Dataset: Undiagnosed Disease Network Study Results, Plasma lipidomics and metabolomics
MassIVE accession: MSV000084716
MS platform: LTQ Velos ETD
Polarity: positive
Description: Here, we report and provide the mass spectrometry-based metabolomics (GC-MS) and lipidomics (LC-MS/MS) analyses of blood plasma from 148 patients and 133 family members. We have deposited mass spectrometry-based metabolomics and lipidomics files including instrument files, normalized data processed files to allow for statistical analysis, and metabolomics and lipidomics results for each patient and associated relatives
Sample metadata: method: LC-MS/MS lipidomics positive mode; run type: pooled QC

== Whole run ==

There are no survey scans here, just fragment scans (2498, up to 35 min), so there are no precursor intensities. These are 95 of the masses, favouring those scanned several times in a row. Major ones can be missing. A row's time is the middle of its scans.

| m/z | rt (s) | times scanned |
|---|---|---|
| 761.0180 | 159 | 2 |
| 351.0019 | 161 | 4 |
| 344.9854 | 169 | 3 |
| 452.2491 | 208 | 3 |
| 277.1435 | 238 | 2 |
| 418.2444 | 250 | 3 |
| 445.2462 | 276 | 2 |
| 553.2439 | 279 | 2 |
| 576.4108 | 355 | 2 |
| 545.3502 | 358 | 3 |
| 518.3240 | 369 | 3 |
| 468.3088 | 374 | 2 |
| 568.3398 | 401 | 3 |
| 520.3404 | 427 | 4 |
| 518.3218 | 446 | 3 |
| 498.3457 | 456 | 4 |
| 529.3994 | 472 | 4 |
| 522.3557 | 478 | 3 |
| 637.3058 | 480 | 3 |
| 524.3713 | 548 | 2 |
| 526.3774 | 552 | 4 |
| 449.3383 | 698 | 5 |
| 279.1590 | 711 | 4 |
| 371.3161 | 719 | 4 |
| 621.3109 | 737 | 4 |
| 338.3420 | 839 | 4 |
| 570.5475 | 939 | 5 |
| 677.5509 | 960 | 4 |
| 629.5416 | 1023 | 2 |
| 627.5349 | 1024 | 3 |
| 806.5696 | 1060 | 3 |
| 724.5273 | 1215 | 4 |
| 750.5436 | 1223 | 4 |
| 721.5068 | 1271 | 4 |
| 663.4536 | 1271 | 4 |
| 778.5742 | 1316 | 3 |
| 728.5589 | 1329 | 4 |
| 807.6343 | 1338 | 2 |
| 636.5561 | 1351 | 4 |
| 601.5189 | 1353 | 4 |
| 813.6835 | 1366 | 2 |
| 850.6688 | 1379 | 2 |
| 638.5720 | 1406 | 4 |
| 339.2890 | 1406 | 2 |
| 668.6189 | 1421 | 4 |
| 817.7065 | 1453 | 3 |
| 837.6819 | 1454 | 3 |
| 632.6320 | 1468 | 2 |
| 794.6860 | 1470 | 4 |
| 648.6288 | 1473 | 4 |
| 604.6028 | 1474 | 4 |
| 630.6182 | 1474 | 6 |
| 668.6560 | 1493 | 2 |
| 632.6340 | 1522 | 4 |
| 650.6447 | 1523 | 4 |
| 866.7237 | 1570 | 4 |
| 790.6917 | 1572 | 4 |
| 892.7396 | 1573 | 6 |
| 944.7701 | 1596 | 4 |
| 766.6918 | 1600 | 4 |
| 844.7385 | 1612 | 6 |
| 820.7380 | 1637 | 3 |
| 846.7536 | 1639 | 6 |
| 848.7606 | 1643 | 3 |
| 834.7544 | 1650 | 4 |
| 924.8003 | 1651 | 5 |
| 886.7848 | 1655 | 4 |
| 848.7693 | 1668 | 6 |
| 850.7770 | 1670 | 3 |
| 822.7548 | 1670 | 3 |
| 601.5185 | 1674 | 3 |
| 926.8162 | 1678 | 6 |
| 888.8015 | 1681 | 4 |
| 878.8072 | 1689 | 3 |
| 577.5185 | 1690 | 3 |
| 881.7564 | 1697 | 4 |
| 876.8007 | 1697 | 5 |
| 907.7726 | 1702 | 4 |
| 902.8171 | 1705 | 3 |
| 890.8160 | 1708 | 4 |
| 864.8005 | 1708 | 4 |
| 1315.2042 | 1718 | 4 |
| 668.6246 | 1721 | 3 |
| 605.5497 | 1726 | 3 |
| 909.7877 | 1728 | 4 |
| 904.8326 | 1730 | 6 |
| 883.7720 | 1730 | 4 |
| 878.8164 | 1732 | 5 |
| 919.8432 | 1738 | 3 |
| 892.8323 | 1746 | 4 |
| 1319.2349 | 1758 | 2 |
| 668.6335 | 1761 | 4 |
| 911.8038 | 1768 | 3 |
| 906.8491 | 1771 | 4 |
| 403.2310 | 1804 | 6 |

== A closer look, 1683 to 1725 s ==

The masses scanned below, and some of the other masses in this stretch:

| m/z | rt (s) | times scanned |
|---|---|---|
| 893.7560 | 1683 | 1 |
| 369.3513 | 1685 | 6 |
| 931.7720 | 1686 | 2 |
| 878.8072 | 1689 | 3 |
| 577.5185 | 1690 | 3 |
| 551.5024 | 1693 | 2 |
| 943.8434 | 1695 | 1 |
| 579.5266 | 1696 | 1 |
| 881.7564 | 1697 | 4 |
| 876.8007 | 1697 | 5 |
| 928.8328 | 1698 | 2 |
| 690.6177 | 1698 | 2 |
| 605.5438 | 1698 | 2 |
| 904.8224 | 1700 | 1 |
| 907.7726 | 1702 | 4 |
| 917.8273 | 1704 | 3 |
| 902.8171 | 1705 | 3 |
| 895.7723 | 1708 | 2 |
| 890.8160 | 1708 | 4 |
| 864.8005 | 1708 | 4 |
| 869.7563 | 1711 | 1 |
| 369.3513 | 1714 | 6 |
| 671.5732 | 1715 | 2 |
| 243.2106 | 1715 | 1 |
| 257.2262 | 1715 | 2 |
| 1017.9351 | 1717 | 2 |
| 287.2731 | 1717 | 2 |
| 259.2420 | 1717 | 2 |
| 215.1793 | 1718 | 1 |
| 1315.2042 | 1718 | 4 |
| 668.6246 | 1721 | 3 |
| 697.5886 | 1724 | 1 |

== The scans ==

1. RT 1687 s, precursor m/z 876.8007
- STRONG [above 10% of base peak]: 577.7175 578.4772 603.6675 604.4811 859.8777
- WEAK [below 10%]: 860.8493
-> Tentative composition C55H106NO6+.

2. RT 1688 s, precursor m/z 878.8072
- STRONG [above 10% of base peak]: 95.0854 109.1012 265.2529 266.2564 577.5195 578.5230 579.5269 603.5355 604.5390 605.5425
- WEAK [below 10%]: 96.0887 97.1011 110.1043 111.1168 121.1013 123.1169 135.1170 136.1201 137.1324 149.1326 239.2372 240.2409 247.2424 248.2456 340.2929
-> Tentative composition C55H106NO6+. The selected precursor is its M+2 isotope peak.

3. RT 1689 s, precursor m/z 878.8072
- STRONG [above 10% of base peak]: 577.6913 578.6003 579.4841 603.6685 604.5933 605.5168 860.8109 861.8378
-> Tentative composition C55H106NO6+. The selected precursor is its M+2 isotope peak. (p = 0.57)

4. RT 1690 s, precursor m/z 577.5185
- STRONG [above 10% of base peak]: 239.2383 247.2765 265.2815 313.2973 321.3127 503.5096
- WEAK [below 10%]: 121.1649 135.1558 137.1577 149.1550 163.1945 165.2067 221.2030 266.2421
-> The ion is C37H69O4+. A better scan would help confirm this.

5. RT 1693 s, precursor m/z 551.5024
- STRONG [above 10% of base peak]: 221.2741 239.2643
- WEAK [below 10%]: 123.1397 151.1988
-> The ion is C35H67O4+. A better scan would help confirm this.

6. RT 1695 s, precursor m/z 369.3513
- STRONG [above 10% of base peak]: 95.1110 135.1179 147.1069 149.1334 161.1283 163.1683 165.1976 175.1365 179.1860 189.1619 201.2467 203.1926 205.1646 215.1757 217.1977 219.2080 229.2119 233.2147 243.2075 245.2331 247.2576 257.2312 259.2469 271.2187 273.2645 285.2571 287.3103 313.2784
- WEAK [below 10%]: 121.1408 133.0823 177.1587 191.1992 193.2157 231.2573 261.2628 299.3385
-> Tentative composition C27H45+. A better scan would help confirm this. Some main peaks are unassigned, so the spectrum may be mixed.

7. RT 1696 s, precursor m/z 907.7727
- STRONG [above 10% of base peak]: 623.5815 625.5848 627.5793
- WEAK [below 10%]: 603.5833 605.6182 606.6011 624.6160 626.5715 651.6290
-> Tentative composition C57H104NaO6+.

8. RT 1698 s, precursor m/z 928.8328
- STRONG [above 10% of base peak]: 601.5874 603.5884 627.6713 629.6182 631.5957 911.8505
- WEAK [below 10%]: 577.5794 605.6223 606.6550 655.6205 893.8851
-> The ion is C59H110NO6+. A better scan would help confirm this.

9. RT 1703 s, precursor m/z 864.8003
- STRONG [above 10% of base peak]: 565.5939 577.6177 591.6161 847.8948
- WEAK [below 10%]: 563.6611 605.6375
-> The ion is C54H106NO6+. (p = 0.97). Class: Glycerolipids. A better scan would help confirm this.
Annotated peaks: 565.5939: C38H77O2+

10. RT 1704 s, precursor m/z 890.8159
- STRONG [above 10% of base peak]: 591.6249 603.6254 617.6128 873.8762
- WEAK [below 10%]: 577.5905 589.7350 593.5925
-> The ion is C56H108NO6+. A better scan would help confirm this.

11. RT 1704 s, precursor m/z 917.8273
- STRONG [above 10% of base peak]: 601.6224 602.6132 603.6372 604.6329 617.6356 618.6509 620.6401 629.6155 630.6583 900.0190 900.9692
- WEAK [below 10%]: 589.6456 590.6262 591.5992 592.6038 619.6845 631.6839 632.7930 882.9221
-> Tentative composition C57H109N2O6+. Another ion of the same compound would help confirm this.

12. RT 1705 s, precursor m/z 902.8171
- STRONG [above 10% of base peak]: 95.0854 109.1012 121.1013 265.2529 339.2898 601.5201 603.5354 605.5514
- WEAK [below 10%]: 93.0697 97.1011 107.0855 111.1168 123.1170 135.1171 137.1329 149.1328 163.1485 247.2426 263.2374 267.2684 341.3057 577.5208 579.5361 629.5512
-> [M+NH4]+ of TG 54:3, C57H104O6 (rule-based lipid annotation).
Annotated peaks: 629.5512: C41H73O4+; 605.5514: C39H73O4+; 603.5354: C39H71O4+; 601.5201: C39H69O4+; 579.5361: C37H71O4+; 577.5208: C37H69O4+; 341.3057: C21H41O3+; 339.2898: C21H39O3+; 265.2529: C18H33O+; 263.2374: C18H31O+; 247.2426: C18H31+; 149.1328: C11H17+; 137.1329: C10H17+; 135.1171: C10H15+; 123.1170: C9H15+; 121.1013: C9H13+; 111.1168: C8H15+; 109.1012: C8H13+; 97.1011: C7H13+; 95.0854: C7H11+

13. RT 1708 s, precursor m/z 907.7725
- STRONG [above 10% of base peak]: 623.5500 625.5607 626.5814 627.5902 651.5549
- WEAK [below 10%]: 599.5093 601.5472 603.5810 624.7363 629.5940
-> Elutes with scan 12, and the two masses fit one molecule, C57H104O6, as [M+NH4]+ there and [M+Na]+ here. That would make the ion C57H104NaO6+.

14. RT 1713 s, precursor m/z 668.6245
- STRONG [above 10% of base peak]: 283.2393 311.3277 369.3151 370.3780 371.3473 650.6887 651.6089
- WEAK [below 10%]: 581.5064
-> Tentative composition C45H80NO2+. The selected precursor is its M+2 isotope peak.

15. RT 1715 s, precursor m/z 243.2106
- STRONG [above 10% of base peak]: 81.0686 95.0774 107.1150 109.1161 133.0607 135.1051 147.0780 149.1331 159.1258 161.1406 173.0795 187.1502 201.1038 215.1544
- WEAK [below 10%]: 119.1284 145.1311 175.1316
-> The ion is C18H27+. A better scan would help confirm this. Some main peaks are unassigned, so the spectrum may be mixed.

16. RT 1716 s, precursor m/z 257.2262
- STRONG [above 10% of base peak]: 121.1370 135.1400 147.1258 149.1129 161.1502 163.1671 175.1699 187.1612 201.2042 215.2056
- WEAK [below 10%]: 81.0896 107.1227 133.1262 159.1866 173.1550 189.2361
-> The ion is C19H29+. A better scan would help confirm this. Some main peaks are unassigned, so the spectrum may be mixed.

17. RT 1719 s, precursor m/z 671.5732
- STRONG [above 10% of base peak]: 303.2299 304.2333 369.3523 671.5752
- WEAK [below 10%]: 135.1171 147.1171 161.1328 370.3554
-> Tentatively the lipid CE 18:2 (C45H76O2, [M+Na]+). (p = 0.57).
Annotated peaks: 671.5752: precursor; 369.3523: C27H45+; 303.2299: C18H32NaO2+; 161.1328: C12H17+; 147.1171: C11H15+

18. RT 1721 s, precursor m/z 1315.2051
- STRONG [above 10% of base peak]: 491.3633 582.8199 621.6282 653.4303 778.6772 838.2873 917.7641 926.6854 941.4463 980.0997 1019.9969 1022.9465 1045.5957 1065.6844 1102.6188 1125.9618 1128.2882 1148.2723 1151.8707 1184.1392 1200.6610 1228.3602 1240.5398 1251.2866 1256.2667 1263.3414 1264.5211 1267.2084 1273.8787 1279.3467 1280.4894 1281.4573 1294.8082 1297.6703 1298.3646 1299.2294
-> The ion is C90H156NO4+. Another ion of the same compound would help confirm this. Some main peaks are unassigned, so the spectrum may be mixed.

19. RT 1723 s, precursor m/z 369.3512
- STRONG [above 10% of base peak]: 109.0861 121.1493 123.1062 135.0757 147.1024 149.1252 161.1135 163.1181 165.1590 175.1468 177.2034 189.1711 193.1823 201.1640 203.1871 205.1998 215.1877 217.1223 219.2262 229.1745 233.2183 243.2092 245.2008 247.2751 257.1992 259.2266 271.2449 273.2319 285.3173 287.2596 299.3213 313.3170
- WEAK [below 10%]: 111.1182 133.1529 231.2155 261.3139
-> Tentative composition C27H45+. A better scan would help confirm this. Some main peaks are unassigned, so the spectrum may be mixed.

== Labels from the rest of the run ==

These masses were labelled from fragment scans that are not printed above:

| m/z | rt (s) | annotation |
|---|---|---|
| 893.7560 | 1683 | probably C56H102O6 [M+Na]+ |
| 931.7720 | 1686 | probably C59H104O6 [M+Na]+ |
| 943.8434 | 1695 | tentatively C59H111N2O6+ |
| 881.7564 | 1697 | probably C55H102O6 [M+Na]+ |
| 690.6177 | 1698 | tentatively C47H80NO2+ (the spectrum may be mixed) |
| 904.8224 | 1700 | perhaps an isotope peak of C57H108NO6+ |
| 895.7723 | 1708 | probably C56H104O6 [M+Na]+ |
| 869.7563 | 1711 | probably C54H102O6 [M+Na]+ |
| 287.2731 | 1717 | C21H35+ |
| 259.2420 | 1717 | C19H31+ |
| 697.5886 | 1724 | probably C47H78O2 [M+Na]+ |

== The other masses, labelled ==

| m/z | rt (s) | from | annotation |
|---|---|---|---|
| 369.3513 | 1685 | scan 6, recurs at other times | tentatively C27H45+ (the spectrum may be mixed) (perhaps background, or a peak's tail) |
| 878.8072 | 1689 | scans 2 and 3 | perhaps an isotope peak of C55H106NO6+ |
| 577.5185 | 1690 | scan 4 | probably C37H69O4+ |
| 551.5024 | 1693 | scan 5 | probably C35H67O4+ |
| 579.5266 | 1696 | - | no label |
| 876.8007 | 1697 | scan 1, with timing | probably [M+NH4]+ of the molecule that gives 881.7564 (C55H102O6) |
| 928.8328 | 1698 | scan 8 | probably C59H110NO6+ |
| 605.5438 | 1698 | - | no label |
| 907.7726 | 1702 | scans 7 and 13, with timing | probably [M+Na]+ of the molecule that gives 902.8171 (TG 54:3) |
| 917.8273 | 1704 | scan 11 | tentatively C57H109N2O6+ |
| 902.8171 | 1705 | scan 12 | TG 54:3, C57H104O6 [M+NH4]+ |
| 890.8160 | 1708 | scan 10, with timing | probably [M+NH4]+ of the molecule that gives 895.7723 (C56H104O6) |
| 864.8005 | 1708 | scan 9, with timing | probably [M+NH4]+ of the molecule that gives 869.7563 (C54H102O6) |
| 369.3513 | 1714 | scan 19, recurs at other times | tentatively C27H45+ (the spectrum may be mixed) (perhaps background, or a peak's tail) |
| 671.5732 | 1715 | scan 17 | tentatively CE 18:2, C45H76O2 [M+Na]+ |
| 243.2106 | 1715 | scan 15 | probably C18H27+ (the spectrum may be mixed) |
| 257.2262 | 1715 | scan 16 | probably C19H29+ (the spectrum may be mixed) |
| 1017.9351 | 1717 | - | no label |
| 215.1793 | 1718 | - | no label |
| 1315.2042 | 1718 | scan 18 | probably C90H156NO4+ (the spectrum may be mixed) |
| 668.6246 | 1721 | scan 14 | perhaps an isotope peak of C45H80NO2+ |

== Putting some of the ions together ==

- At 1697 s, 2 masses probably come from one molecule, C55H102O6: 881.7564 [M+Na]+ and 876.8007 [M+NH4]+.
- At 1705 s, 2 masses probably come from one molecule, TG 54:3 (C57H104O6): 902.8171 [M+NH4]+ and 907.7726 [M+Na]+.
- At 1708 s, 2 masses probably come from one molecule, C56H104O6: 895.7723 [M+Na]+ and 890.8160 [M+NH4]+.
- At 1711 s, 2 masses probably come from one molecule, C54H102O6: 869.7563 [M+Na]+ and 864.8005 [M+NH4]+.